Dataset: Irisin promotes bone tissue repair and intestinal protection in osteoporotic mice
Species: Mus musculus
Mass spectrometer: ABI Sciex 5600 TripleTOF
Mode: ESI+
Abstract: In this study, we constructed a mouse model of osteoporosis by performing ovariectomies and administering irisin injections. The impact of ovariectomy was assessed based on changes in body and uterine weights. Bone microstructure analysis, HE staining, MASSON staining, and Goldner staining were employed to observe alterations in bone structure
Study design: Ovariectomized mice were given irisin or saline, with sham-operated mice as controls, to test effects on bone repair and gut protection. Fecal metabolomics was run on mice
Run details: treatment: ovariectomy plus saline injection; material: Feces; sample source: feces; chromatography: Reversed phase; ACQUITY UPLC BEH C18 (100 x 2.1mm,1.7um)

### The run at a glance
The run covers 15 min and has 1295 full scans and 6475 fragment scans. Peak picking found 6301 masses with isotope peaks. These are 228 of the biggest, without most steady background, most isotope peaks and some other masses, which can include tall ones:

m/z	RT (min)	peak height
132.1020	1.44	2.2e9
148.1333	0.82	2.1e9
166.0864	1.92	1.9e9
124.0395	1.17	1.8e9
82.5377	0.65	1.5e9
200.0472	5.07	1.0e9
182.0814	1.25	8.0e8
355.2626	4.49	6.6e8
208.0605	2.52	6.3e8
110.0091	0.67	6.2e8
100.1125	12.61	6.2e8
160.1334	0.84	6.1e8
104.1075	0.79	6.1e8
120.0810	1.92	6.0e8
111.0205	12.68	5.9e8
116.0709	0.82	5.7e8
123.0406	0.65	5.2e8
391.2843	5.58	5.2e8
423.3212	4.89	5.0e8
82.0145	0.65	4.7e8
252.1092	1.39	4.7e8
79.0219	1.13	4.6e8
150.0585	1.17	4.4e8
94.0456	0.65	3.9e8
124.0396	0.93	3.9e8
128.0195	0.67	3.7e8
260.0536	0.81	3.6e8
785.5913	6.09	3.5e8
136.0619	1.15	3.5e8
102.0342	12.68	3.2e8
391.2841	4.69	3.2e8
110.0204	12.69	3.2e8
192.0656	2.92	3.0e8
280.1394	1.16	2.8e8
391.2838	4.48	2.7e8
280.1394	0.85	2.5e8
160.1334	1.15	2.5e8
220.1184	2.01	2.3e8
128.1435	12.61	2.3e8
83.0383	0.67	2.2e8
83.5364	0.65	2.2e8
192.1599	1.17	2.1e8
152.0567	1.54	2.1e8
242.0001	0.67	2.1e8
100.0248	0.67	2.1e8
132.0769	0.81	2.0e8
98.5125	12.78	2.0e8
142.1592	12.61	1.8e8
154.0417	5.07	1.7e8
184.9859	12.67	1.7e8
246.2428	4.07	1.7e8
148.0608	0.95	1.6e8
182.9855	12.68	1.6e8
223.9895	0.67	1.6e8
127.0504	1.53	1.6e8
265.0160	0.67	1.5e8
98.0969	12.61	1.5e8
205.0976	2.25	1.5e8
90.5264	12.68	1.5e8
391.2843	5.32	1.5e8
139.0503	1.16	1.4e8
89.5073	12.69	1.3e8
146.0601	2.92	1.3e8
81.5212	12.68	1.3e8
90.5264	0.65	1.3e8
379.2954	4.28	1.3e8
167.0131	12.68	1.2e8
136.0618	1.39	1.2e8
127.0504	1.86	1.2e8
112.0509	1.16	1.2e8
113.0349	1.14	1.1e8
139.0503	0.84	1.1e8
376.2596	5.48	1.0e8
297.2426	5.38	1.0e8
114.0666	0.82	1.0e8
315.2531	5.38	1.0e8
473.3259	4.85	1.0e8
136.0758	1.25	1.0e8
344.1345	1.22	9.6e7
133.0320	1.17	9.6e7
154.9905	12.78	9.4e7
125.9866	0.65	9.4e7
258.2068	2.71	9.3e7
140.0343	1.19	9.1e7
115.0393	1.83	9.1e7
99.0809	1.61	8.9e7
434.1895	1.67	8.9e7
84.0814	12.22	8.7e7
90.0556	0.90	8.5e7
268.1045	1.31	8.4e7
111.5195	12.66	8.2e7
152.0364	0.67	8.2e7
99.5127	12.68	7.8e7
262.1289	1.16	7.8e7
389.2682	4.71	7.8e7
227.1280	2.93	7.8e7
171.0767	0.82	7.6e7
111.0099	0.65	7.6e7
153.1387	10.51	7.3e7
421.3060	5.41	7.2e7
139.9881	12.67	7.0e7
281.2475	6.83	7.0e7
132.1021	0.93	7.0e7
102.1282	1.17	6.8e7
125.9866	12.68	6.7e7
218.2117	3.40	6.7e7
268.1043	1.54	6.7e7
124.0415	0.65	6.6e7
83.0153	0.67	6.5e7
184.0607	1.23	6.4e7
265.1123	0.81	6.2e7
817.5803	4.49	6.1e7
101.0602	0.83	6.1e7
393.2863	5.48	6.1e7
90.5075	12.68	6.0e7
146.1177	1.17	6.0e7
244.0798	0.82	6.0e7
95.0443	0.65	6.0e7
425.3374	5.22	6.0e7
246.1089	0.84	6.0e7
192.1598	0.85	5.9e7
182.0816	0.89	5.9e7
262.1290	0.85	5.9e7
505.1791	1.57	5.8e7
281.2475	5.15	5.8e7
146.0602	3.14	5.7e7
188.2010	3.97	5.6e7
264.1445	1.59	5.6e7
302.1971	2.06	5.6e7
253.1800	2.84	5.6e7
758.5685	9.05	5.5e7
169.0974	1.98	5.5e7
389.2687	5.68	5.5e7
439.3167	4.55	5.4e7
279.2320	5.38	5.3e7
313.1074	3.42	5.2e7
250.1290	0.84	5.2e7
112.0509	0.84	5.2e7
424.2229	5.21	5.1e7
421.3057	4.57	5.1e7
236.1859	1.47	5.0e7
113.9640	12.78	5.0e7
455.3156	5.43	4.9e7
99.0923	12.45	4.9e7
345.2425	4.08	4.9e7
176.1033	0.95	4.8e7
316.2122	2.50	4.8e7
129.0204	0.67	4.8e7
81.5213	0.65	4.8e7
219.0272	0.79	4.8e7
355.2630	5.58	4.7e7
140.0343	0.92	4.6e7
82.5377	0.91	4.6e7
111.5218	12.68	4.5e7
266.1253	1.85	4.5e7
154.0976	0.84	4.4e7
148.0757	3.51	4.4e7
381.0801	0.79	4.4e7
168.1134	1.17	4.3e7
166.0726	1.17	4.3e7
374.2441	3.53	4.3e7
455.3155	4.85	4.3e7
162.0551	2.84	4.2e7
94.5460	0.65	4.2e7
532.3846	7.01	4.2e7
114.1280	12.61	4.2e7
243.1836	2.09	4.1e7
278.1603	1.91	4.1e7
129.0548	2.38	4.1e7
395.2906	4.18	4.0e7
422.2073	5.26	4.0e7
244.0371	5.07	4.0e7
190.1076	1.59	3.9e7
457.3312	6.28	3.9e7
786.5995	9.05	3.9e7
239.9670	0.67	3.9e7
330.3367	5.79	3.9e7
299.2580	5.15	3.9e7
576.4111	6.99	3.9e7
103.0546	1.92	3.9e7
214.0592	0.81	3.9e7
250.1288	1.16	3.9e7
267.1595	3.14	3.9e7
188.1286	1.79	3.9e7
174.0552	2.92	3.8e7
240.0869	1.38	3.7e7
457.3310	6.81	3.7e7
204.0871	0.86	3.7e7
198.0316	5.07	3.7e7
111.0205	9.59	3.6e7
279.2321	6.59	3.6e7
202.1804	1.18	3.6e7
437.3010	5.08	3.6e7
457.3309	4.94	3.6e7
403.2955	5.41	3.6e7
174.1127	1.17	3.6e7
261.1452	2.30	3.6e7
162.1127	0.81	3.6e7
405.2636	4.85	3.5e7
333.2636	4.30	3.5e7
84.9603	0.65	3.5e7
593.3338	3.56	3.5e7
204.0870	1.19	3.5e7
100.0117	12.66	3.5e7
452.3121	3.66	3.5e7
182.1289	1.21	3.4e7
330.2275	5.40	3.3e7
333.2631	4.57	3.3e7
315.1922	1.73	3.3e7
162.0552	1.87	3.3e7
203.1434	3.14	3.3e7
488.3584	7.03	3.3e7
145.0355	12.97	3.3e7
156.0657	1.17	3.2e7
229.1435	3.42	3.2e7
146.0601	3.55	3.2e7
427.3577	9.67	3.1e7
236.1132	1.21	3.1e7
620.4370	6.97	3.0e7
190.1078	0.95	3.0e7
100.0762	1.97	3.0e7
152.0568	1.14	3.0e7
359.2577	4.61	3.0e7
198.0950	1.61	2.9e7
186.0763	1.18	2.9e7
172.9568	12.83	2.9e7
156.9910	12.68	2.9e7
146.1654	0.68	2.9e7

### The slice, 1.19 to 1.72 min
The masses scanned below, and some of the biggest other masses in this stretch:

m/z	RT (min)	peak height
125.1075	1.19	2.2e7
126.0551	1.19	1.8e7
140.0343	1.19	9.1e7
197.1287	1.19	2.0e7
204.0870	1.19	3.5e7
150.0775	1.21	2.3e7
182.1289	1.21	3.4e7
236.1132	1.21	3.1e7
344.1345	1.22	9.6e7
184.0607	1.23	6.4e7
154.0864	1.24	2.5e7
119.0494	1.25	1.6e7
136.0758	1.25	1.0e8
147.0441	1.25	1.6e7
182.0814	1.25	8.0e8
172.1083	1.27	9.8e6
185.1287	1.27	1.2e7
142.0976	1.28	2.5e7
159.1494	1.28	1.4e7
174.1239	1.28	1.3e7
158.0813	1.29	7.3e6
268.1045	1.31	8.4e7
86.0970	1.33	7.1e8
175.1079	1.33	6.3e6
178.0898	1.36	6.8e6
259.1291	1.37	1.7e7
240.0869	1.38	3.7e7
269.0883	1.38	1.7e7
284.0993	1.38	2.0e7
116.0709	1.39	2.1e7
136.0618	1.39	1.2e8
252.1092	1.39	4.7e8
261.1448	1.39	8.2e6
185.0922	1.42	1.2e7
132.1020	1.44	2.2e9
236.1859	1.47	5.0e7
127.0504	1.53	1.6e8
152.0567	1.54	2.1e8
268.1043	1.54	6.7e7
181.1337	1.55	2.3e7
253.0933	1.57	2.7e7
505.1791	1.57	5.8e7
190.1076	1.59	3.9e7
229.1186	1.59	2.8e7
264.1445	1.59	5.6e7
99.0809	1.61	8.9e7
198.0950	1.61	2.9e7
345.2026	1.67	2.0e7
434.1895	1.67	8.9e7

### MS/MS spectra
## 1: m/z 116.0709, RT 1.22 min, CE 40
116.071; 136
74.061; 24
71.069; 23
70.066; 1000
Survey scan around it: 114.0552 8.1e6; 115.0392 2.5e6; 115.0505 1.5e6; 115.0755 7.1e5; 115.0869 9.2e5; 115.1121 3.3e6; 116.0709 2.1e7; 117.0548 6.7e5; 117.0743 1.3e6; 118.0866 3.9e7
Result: Ion formula C5H10NO2+; adduct and structure open. May be an in-source fragment.
Fragment ions:
  m/z 70.066 C4H8N+ loss of CH2O2
  m/z 116.071 C5H10NO2+ precursor

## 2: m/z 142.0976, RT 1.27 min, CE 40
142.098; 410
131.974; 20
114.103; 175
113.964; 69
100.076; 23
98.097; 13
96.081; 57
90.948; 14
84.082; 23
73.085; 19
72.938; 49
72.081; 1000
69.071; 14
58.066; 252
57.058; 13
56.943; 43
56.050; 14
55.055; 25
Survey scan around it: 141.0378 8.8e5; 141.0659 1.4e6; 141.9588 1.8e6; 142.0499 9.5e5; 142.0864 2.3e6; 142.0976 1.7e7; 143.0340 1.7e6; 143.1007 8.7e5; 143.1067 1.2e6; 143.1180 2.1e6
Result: Ion formula C6H12N3O+; adduct and structure open.
Fragment ions:
  m/z 58.066 C3H8N+ loss of C3H4N2O
  m/z 72.081 C4H10N+ loss of C2H2N2O
  m/z 114.103 C5H12N3+ loss of CO
  m/z 142.098 C6H12N3O+ precursor
Chance of each structure for C6H11N3O [M+H]+:
  2-imino-1,5,5-trimethylimidazolidin-4-one, CN1C(=N)NC(=O)C1(C)C (31%)
  something else (69%)

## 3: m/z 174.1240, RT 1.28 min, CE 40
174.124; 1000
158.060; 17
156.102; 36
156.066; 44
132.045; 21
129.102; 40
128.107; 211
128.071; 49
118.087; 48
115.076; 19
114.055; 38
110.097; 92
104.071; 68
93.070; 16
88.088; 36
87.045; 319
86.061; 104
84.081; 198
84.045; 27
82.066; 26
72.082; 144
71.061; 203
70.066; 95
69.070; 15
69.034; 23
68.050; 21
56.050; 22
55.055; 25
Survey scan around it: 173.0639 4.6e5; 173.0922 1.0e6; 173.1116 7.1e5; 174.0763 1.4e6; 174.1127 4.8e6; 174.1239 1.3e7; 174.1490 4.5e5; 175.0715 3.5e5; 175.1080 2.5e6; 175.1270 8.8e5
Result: Ion C7H16N3O2+, likely [M+H]+ of C7H15N3O2; structure open.
Fragment ions:
  m/z 55.055 C4H7+ loss of C3H9N3O2
  m/z 56.050 C3H6N+ loss of C4H10N2O2
  m/z 68.050 C4H6N+ loss of C3H10N2O2
  m/z 69.034 C4H5O+ loss of C3H11N3O
  m/z 69.070 C5H9+ loss of C2H7N3O2
  m/z 70.066 C4H8N+ loss of C3H8N2O2
  m/z 71.061 C3H7N2+ loss of C4H9NO2
  m/z 72.082 C4H10N+ loss of C3H6N2O2
  m/z 82.066 C5H8N+ loss of C2H8N2O2
  m/z 84.045 C4H6NO+ loss of C3H10N2O
  m/z 84.081 C5H10N+ loss of C2H6N2O2
  m/z 86.061 C4H8NO+ loss of C3H8N2O
  m/z 87.045 C4H7O2+ loss of C3H9N3
  m/z 88.088 C3H10N3+ loss of C4H6O2
  m/z 104.071 C4H10NO2+ loss of C3H6N2
  m/z 114.055 C5H8NO2+ loss of C2H8N2
  m/z 115.076 C6H11O2+ loss of CH5N3
  m/z 118.087 C5H12NO2+ loss of C2H4N2
  m/z 128.071 C6H10NO2+ loss of CH6N2
  m/z 129.102 C6H13N2O+ loss of CH3NO
  m/z 174.124 C7H16N3O2+ precursor
Chance of each structure for C7H15N3O2 [M+H]+:
  CN=C(NC)NCCCC(=O)O (in silico) (23%)
  something else (77%)

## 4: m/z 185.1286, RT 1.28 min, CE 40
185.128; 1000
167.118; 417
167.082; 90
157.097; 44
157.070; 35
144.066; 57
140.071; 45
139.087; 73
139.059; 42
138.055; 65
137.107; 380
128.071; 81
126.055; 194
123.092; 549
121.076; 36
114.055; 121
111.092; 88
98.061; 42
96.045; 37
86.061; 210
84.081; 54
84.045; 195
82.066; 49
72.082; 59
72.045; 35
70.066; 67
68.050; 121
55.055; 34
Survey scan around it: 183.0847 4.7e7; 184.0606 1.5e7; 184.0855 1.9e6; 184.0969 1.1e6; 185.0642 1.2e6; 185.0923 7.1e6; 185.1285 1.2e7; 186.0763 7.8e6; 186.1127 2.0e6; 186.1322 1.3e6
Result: Ion formula C9H17N2O2+; adduct and structure open. Another ion of the same compound would help confirm this.
Fragment ions:
  m/z 55.055 C4H7+ loss of C5H10N2O2
  m/z 68.050 C4H6N+ loss of C5H11NO2
  m/z 70.066 C4H8N+ loss of C5H9NO2
  m/z 72.045 C3H6NO+ loss of C6H11NO
  m/z 72.082 C4H10N+ loss of C5H7NO2
  m/z 82.066 C5H8N+ loss of C4H9NO2
  m/z 84.045 C4H6NO+ loss of C5H11NO
  m/z 84.081 C5H10N+ loss of C4H7NO2
  m/z 86.061 C4H8NO+ loss of C5H9NO
  m/z 96.045 C5H6NO+ loss of C4H11NO
  m/z 98.061 C5H8NO+ loss of C4H9NO
  m/z 111.092 C6H11N2+ loss of C3H6O2
  m/z 114.055 C5H8NO2+ loss of C4H9N
  m/z 121.076 C7H9N2+
  m/z 123.092 C7H11N2+ loss of C2H6O2
  m/z 126.055 C6H8NO2+ loss of C3H9N
  m/z 128.071 C6H10NO2+ loss of C3H7N
  m/z 137.107 C8H13N2+ loss of CH4O2
  m/z 139.087 C7H11N2O+ loss of C2H6O
  m/z 140.071 C7H10NO2+ loss of C2H7N
  m/z 157.097 C7H13N2O2+ loss of C2H4
  m/z 167.118 C9H15N2O+ loss of H2O
  m/z 185.128 C9H17N2O2+ precursor

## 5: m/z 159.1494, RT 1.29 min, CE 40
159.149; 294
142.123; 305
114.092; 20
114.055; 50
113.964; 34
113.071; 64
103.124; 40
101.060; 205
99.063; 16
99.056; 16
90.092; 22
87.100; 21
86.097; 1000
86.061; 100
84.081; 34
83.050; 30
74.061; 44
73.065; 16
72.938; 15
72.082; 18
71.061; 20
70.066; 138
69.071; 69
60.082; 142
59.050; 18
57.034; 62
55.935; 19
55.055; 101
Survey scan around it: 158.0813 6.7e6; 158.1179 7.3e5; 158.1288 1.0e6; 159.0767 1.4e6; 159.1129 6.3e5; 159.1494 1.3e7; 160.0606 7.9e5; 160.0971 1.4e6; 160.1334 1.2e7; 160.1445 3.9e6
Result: [M+H]+ of C8H18N2O. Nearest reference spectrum C3:0 Cadaverine, CCC(=O)NCCCCCN; the fit is partial, so an isomer is as likely.
Fragment ions:
  m/z 55.055 C4H7+ loss of C4H12N2O
  m/z 57.034 C3H5O+ loss of C5H14N2
  m/z 60.082 C3H10N+ loss of C5H9NO
  m/z 69.071 C5H9+ loss of C3H10N2O
  m/z 70.066 C4H8N+ loss of C4H11NO
  m/z 72.082 C4H10N+ loss of C4H9NO
  m/z 73.065 C4H9O+ loss of C4H10N2
  m/z 74.061 C3H8NO+ loss of C5H11N
  m/z 83.050 C5H7O+
  m/z 84.081 C5H10N+ loss of C3H9NO
  m/z 86.061 C4H8NO+ loss of C4H11N
  m/z 86.097 C5H12N+ loss of C3H7NO
  m/z 103.124 C5H15N2+ loss of C3H4O
  m/z 142.123 C8H16NO+ loss of NH3
  m/z 159.149 C8H19N2O+ precursor

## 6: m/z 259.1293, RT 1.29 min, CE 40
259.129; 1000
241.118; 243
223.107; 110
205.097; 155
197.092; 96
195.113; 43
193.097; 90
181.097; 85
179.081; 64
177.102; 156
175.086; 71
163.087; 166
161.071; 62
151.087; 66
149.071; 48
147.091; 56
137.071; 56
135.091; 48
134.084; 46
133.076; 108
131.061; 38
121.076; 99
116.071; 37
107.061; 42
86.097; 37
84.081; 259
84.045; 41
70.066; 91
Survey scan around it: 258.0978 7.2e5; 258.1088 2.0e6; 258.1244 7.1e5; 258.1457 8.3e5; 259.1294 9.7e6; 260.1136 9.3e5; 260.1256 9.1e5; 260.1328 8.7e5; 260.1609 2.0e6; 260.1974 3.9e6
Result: Ion C11H19N2O5+, likely [M+H]+ of C11H18N2O5; structure open.
Fragment ions:
  m/z 70.066 C4H8N+ loss of C7H11NO5
  m/z 84.045 C4H6NO+ loss of C7H13NO4
  m/z 84.081 C5H10N+ loss of C6H9NO5
  m/z 86.097 C5H12N+ loss of C6H7NO5
  m/z 107.061 C6H7N2+ loss of C5H12O5
  m/z 116.071 C5H10NO2+ loss of C6H9NO3
  m/z 121.076 C7H9N2+ loss of C4H10O5
  m/z 131.061 C8H7N2+
  m/z 133.076 C8H9N2+
  m/z 134.084 C8H10N2+•
  m/z 135.091 C8H11N2+ loss of C3H8O5
  m/z 137.071 C7H9N2O+ loss of C4H10O4
  m/z 147.091 C9H11N2+
  m/z 149.071 C8H9N2O+
  m/z 151.087 C8H11N2O+ loss of C3H8O4
  m/z 161.071 C9H9N2O+
  m/z 163.087 C9H11N2O+
  m/z 175.086 C10H11N2O+
  m/z 177.102 C10H13N2O+
  m/z 179.081 C9H11N2O2+
  m/z 181.097 C9H13N2O2+ loss of C2H6O3
  m/z 195.113 C10H15N2O2+ loss of CH2O2 + H2O
  m/z 197.092 C9H13N2O3+ loss of C2H6O2
  m/z 241.118 C11H17N2O4+ loss of H2O
  m/z 259.129 C11H19N2O5+ precursor
Chance of each structure for C11H18N2O5 [M+H]+:
  4-[5-(2,3-dihydroxypropyl)pyrazin-2-yl]butane-1,2,3-triol, OCC(O)Cc1cnc(CC(O)C(O)CO)cn1 (11%)
  4-[6-(2,3-dihydroxypropyl)pyrazin-2-yl]butane-1,2,3-triol, OCC(O)Cc1cncc(CC(O)C(O)CO)n1 (6%)
  something else (83%)

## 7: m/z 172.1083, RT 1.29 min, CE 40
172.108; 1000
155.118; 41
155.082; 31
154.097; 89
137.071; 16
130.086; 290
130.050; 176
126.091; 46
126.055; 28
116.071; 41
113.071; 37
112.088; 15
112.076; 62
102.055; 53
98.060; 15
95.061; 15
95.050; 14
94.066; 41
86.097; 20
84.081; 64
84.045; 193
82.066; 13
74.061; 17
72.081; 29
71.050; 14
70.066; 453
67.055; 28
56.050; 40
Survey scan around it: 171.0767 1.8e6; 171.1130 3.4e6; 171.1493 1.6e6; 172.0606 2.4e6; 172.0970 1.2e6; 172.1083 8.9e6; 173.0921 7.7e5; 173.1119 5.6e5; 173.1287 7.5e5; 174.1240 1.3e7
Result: Ion C7H14N3O2+, likely [M+H]+ of C7H13N3O2; structure open.
Fragment ions:
  m/z 56.050 C3H6N+ loss of C4H8N2O2
  m/z 67.055 C5H7+ loss of C2H7N3O2
  m/z 70.066 C4H8N+ loss of C3H6N2O2
  m/z 72.081 C4H10N+ loss of C3H4N2O2
  m/z 84.045 C4H6NO+ loss of C3H8N2O
  m/z 84.081 C5H10N+ loss of C2H4N2O2
  m/z 86.097 C5H12N+ loss of C2H2N2O2
  m/z 94.066 C6H8N+ loss of CH6N2O2
  m/z 102.055 C4H8NO2+ loss of C3H6N2
  m/z 112.076 C6H10NO+ loss of CH4N2O
  m/z 113.071 C5H9N2O+ loss of C2H5NO
  m/z 116.071 C5H10NO2+ loss of C2H4N2
  m/z 126.055 C6H8NO2+ loss of CH6N2
  m/z 130.086 C6H12NO2+ loss of CH2N2
  m/z 154.097 C7H12N3O+ loss of H2O
  m/z 155.082 C7H11N2O2+ loss of NH3
  m/z 172.108 C7H14N3O2+ precursor
Chance of each structure for C7H13N3O2 [M+H]+:
  2-(1-carbamimidoylpyrrolidin-2-yl)acetic acid, N=C(N)N1CCCC1CC(=O)O (45%)
  something else (55%)

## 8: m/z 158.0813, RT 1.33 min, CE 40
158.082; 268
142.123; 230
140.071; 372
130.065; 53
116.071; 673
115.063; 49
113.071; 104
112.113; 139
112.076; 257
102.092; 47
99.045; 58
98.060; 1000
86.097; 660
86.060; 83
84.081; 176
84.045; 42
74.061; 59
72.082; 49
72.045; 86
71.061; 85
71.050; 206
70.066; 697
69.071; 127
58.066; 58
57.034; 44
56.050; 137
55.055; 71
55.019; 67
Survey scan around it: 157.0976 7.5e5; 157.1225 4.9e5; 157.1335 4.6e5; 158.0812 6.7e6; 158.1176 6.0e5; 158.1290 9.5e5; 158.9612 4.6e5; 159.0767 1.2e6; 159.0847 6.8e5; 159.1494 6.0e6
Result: Ion C7H12NO3+, likely [M+H]+ of C7H11NO3; structure open.
Fragment ions:
  m/z 55.019 C3H3O+ loss of C4H9NO2
  m/z 55.055 C4H7+ loss of C3H5NO3
  m/z 56.050 C3H6N+ loss of C4H6O3
  m/z 57.034 C3H5O+ loss of C4H7NO2
  m/z 58.066 C3H8N+ loss of C4H4O3
  m/z 69.071 C5H9+ loss of C2H3NO3
  m/z 70.066 C4H8N+ loss of C3H4O3
  m/z 71.050 C4H7O+ loss of C3H5NO2
  m/z 72.045 C3H6NO+ loss of C4H6O2
  m/z 72.082 C4H10N+ loss of C3H2O3
  m/z 74.061 C3H8NO+ loss of C4H4O2
  m/z 84.045 C4H6NO+ loss of C3H6O2
  m/z 84.081 C5H10N+ loss of C2H2O3
  m/z 86.060 C4H8NO+ loss of C3H4O2
  m/z 86.097 C5H12N+ loss of C2O3
  m/z 98.060 C5H8NO+ loss of C2H4O2
  m/z 99.045 C5H7O2+ loss of C2H5NO
  m/z 102.092 C5H12NO+ loss of C2O2
  m/z 112.076 C6H10NO+ loss of CH2O2
  m/z 116.071 C5H10NO2+ loss of C2H2O
  m/z 140.071 C7H10NO2+ loss of H2O
  m/z 158.082 C7H12NO3+ precursor
Chance of each structure for C7H11NO3 [M+H]+:
  N-acetylproline, CC(=O)N1CCCC1C(=O)O (17%)
  something else (83%)

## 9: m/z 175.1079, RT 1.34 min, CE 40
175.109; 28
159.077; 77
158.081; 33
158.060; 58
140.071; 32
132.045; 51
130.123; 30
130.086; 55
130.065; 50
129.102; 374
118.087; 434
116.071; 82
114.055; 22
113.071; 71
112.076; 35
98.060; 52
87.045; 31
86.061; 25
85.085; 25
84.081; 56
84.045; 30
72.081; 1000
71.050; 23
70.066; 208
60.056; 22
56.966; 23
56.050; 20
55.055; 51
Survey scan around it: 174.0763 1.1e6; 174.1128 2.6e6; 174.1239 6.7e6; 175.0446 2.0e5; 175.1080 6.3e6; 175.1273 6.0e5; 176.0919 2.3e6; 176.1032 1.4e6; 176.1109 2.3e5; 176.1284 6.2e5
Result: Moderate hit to Gly-Val, CC(C)C(NC(=O)CN)C(=O)O; C7H14N2O3 as [M+H]+. The formula is firmer than the structure.
Fragment ions:
  m/z 55.055 C4H7+ loss of C3H8N2O3
  m/z 70.066 C4H8N+ loss of C3H7NO3
  m/z 72.081 C4H10N+ loss of C3H5NO3
  m/z 84.045 C4H6NO+ loss of C3H9NO2
  m/z 84.081 C5H10N+ loss of C2H5NO3
  m/z 87.045 C4H7O2+ loss of C3H8N2O
  m/z 98.060 C5H8NO+ loss of C2H7NO2
  m/z 113.071 C5H9N2O+ loss of C2H6O2
  m/z 114.055 C5H8NO2+ loss of C2H7NO
  m/z 116.071 C5H10NO2+ loss of C2H5NO
  m/z 118.087 C5H12NO2+ loss of C2H3NO
  m/z 129.102 C6H13N2O+ loss of CH2O2
  m/z 130.086 C6H12NO2+ loss of CH3NO
  m/z 159.077 C6H11N2O3+ loss of CH4
  m/z 175.109 C7H15N2O3+ precursor

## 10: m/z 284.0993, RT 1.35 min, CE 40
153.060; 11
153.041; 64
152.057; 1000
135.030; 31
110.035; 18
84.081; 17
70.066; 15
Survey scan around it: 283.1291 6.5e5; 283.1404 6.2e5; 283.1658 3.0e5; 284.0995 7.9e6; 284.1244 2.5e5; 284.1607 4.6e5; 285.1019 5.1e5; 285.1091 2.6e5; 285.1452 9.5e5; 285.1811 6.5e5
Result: Ion C10H14N5O5+, likely [M+H]+ of C10H13N5O5; structure open.
Fragment ions:
  m/z 152.057 C5H6N5O+ loss of C5H8O4
  m/z 153.041 C5H5N4O2+ loss of C5H9NO3
Chance of each structure for C10H13N5O5 [M+H]+:
  Guanosine, Nc1nc2c(ncn2C2OC(CO)C(O)C2O)c(=O)[nH]1 (43%)
  something else (57%)

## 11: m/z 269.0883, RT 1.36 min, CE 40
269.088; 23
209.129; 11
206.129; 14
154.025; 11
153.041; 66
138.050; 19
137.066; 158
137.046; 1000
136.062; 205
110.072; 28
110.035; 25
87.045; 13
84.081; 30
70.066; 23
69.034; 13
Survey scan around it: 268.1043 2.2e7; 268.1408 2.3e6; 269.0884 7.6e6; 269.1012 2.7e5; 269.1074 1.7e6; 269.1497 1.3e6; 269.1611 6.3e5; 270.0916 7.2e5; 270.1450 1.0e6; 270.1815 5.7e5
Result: Likely Inosine, O=c1nc[nH]c2c1ncn2C1OC(CO)C(O)C1O (C10H12N4O5, [M+H]+).
Fragment ions:
  m/z 137.046 C5H5N4O+ (*n1cnc2c(=O)nc[nH]c21)
  m/z 153.041 C5H5N4O2+ loss of C5H8O3
  m/z 269.088 C10H13N4O5+ precursor
Chance of each structure for C10H12N4O5 [M+H]+:
  Inosine, O=c1nc[nH]c2c1ncn2C1OC(CO)C(O)C1O (89%)
  something else (11%)

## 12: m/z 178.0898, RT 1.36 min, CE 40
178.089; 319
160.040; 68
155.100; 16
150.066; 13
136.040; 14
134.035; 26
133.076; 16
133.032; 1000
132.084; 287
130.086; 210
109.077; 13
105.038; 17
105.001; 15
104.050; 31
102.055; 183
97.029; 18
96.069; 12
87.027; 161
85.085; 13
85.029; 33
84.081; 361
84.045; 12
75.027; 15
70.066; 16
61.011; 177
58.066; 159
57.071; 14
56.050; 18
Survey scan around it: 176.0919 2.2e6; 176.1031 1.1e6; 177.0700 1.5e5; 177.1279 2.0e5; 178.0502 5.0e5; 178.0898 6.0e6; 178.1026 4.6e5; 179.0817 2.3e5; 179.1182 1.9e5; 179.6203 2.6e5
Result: Ion C7H16NO2S+, likely [M+H]+ of C7H15NO2S; structure open.
Fragment ions:
  m/z 58.066 C3H8N+ loss of C4H8O2S
  m/z 61.011 C2H5S+ loss of C5H11NO2
  m/z 84.081 C5H10N+ loss of C2H6O2S
  m/z 87.027 C4H7S+ loss of C3H9NO2
  m/z 102.055 C4H8NO2+ loss of C3H8S
  m/z 130.086 C6H12NO2+ loss of CH4S
  m/z 132.084 C6H14NS+ loss of CH2O2
  m/z 133.032 C5H9O2S+ loss of C2H7N
  m/z 178.089 C7H16NO2S+ precursor
Chance of each structure for C7H15NO2S [M+H]+:
  2-(dimethylamino)-4-methylsulfanylbutanoic acid, CSCCC(C(=O)O)N(C)C (35%)
  2-(ethylamino)-4-methylsulfanylbutanoic acid, CCNC(CCSC)C(=O)O (6%)
  something else (59%)

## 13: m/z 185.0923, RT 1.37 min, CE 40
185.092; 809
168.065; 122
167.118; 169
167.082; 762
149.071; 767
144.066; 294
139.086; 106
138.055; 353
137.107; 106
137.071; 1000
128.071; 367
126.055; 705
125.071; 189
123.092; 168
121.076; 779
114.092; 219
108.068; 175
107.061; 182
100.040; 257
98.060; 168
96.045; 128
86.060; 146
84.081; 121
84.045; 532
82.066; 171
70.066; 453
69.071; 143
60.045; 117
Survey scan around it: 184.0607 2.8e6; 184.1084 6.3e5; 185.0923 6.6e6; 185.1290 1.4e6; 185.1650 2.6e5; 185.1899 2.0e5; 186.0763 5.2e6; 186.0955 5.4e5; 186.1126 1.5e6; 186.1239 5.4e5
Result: Ion formula C8H13N2O3+; adduct and structure open.
Fragment ions:
  m/z 60.045 C2H6NO+ loss of C6H7NO2
  m/z 69.071 C5H9+ loss of C3H4N2O3
  m/z 70.066 C4H8N+ loss of C4H5NO3
  m/z 82.066 C5H8N+ loss of C3H5NO3
  m/z 84.045 C4H6NO+ loss of C4H7NO2
  m/z 84.081 C5H10N+ loss of C3H3NO3
  m/z 86.060 C4H8NO+ loss of C4H5NO2
  m/z 96.045 C5H6NO+ loss of C3H7NO2
  m/z 98.060 C5H8NO+ loss of C3H5NO2
  m/z 100.040 C4H6NO2+ loss of C4H7NO
  m/z 107.061 C6H7N2+ loss of C2H6O3
  m/z 108.068 C6H8N2+•
  m/z 114.092 C6H12NO+ loss of C2HNO2
  m/z 121.076 C7H9N2+ loss of CH2O2 + H2O
  m/z 123.092 C7H11N2+ loss of CH2O3
  m/z 125.071 C6H9N2O+ loss of C2H4O2
  m/z 126.055 C6H8NO2+ loss of C2H5NO
  m/z 128.071 C6H10NO2+ loss of C2H3NO
  m/z 137.071 C7H9N2O+ loss of CH4O2
  m/z 138.055 C7H8NO2+ loss of CH5NO
  m/z 139.086 C7H11N2O+ loss of CH2O2
  m/z 144.066 C6H10NO3+ loss of C2H3N
  m/z 149.071 C8H9N2O+ loss of 2 H2O
  m/z 167.082 C8H11N2O2+ loss of H2O
  m/z 185.092 C8H13N2O3+ precursor
Chance of each structure for C8H12N2O3 [M+H]+:
  Cc1nccc(C(O)C(O)CO)n1 (in silico) (8%)
  3-[3-(hydroxymethyl)pyrazin-2-yl]propane-1,2-diol, OCc1nccnc1CC(O)CO (7%)
  1-(5-methylpyrazin-2-yl)propane-1,2,3-triol, Cc1cnc(C(O)C(O)CO)cn1 (6%)
  1-(6-methylpyrazin-2-yl)propane-1,2,3-triol, Cc1cncc(C(O)C(O)CO)n1 (6%)
  something else (73%)

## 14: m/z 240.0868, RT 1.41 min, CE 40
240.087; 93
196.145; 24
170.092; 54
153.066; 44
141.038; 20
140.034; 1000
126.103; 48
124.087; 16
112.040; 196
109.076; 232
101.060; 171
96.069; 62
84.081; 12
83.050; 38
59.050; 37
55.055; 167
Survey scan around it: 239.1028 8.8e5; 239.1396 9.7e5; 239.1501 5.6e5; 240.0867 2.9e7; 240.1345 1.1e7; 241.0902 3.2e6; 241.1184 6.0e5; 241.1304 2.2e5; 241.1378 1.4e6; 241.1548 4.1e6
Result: Ion C11H14NO5+, likely [M+H]+ of C11H13NO5; structure open. Likely class: Pyridines and derivatives.
Fragment ions:
  m/z 55.055 C4H7+ loss of C7H7NO5
  m/z 101.060 C5H9O2+ loss of C6H5NO3
  m/z 112.040 C5H6NO2+ loss of C6H8O3
  m/z 140.034 C6H6NO3+ loss of C5H8O2
  m/z 240.087 C11H14NO5+ precursor

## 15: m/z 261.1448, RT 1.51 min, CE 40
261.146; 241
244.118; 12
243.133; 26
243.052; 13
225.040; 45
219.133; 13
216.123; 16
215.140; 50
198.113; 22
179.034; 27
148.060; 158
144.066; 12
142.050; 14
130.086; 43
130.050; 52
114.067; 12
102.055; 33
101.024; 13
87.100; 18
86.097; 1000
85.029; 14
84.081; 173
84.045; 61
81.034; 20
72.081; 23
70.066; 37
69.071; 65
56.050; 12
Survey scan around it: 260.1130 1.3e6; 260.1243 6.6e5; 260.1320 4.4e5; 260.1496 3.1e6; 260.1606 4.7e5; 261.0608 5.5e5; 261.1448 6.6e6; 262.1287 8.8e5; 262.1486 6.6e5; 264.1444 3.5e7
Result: [M+H]+ of C11H20N2O5. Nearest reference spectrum Leu-Glu, CC(C)CC(N)C(=O)NC(CCC(=O)O)C(=O)O; the fit is partial, so an isomer is as likely.
Fragment ions:
  m/z 69.071 C5H9+ loss of C6H12N2O5
  m/z 70.066 C4H8N+ loss of C7H13NO5
  m/z 72.081 C4H10N+ loss of C7H11NO5
  m/z 84.045 C4H6NO+ loss of C7H15NO4
  m/z 84.081 C5H10N+ loss of C6H11NO5
  m/z 85.029 C4H5O2+ loss of C7H16N2O3
  m/z 86.097 C5H12N+ loss of C6H9NO5
  m/z 102.055 C4H8NO2+ loss of C7H13NO3
  m/z 130.050 C5H8NO3+ loss of C6H13NO2
  m/z 130.086 C6H12NO2+ loss of C5H9NO3
  m/z 148.060 C5H10NO4+ loss of C6H11NO
  m/z 215.140 C10H19N2O3+ loss of CH2O2
  m/z 261.146 C11H21N2O5+ precursor

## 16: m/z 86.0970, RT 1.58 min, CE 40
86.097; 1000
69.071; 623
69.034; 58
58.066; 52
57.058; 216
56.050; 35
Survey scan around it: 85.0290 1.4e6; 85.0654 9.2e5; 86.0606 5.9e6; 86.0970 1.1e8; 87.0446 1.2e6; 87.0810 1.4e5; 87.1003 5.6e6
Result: Ion C5H12N+, likely [M+H]+ of C5H11N; structure open.
Fragment ions:
  m/z 56.050 C3H6N+ loss of C2H6
  m/z 58.066 C3H8N+ loss of C2H4
  m/z 69.071 C5H9+ loss of NH3
  m/z 86.097 C5H12N+ precursor
Chance of each structure for C5H11N [M+H]+:
  Piperidine, C1CCNCC1 (19%)
  3-methylbutan-1-imine, CC(C)CC=N (10%)
  2-methylbutan-1-imine, CCC(C)C=N (4%)
  something else (67%)

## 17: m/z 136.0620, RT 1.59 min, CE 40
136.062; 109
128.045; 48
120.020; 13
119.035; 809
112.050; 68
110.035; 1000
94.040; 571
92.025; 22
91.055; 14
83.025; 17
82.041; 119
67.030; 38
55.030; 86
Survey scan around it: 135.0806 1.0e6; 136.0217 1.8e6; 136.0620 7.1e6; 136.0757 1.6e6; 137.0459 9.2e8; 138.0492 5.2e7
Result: Ion formula C5H6N5+; adduct and structure open.
Fragment ions:
  m/z 55.030 C2H3N2+ loss of C3H3N3
  m/z 82.041 C3H4N3+ loss of C2H2N2
  m/z 94.040 C4H4N3+ loss of CH2N2
  m/z 119.035 C5H3N4+ loss of NH3
  m/z 136.062 C5H6N5+ precursor

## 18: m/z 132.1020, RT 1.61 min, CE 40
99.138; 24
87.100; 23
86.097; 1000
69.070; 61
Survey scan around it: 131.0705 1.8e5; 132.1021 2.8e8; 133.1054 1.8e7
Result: Tentatively Leucine, CC(C)CC(N)C(=O)O or a related isomer (C6H13NO2, [M+H]+).
Fragment ions:
  m/z 69.070 C5H9+ loss of CH5NO2
  m/z 86.097 C5H12N+ loss of CH2O2

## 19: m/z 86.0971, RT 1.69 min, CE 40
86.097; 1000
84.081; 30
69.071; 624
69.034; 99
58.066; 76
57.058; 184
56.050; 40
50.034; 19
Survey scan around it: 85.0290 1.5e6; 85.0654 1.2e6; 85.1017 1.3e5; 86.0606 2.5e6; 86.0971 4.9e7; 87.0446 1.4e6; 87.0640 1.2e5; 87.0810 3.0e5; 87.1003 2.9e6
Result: Ion C5H12N+, likely [M+H]+ of C5H11N; structure open.
Fragment ions:
  m/z 56.050 C3H6N+ loss of C2H6
  m/z 58.066 C3H8N+ loss of C2H4
  m/z 69.071 C5H9+ loss of NH3
  m/z 86.097 C5H12N+ precursor

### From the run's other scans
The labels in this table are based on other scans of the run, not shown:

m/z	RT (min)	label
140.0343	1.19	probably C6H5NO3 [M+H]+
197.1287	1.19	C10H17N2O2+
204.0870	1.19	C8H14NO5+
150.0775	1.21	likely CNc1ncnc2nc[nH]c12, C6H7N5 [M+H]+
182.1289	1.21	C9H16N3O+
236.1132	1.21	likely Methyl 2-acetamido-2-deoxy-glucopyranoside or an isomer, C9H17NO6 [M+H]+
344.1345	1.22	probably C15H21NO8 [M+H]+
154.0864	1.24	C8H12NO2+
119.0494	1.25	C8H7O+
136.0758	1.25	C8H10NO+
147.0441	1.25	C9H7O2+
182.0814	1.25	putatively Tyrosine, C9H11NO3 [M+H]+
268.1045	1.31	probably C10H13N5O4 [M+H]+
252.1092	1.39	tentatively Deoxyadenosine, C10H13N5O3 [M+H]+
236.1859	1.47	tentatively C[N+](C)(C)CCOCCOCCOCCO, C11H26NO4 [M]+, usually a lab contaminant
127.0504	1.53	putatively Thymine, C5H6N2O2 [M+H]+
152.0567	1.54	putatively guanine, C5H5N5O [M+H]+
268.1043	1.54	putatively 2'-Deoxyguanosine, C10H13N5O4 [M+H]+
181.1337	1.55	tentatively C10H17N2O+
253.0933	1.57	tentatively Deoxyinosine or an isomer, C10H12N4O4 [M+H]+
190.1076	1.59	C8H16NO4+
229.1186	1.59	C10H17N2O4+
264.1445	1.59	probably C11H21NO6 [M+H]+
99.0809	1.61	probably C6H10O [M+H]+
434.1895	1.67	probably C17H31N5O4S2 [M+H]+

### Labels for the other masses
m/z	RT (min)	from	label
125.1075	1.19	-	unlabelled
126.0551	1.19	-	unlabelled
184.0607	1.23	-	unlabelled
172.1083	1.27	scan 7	probably C7H13N3O2 [M+H]+
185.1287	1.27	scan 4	probably C9H17N2O2+
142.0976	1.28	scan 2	C6H12N3O+
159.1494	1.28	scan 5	tentatively C3:0 Cadaverine or an isomer, C8H18N2O [M+H]+
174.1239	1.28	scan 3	probably C7H15N3O2 [M+H]+
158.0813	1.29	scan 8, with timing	probably [M+H-NH3]+ of the molecule that gives 175.1079 (tentatively Gly-Val or an isomer)
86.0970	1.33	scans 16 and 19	probably C5H11N [M+H]+
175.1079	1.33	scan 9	tentatively Gly-Val or an isomer, C7H14N2O3 [M+H]+
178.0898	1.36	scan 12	probably C7H15NO2S [M+H]+
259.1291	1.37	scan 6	probably C11H18N2O5 [M+H]+
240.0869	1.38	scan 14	probably C11H13NO5 [M+H]+
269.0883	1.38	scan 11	likely Inosine, C10H12N4O5 [M+H]+
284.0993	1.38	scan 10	probably C10H13N5O5 [M+H]+
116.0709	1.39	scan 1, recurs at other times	C5H10NO2+ (perhaps background, or a peak's tail)
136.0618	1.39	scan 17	C5H6N5+
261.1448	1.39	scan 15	tentatively Leu-Glu or an isomer, C11H20N2O5 [M+H]+
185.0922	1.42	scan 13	C8H13N2O3+
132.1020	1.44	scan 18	tentatively Leucine or an isomer, C6H13NO2 [M+H]+
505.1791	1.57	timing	probably [2M+H]+ of the molecule that gives 253.0933 (tentatively Deoxyinosine or an isomer)
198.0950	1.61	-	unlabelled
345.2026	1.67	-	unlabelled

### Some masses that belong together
- At 1.33 min, 2 masses probably come from one molecule, tentatively Gly-Val or an isomer (C7H14N2O3): 175.1079 [M+H]+ and 158.0813 [M+H-NH3]+.
- At 1.57 min, 2 masses probably come from one molecule, tentatively Deoxyinosine or an isomer (C10H12N4O4): 253.0933 [M+H]+ and 505.1791 [2M+H]+.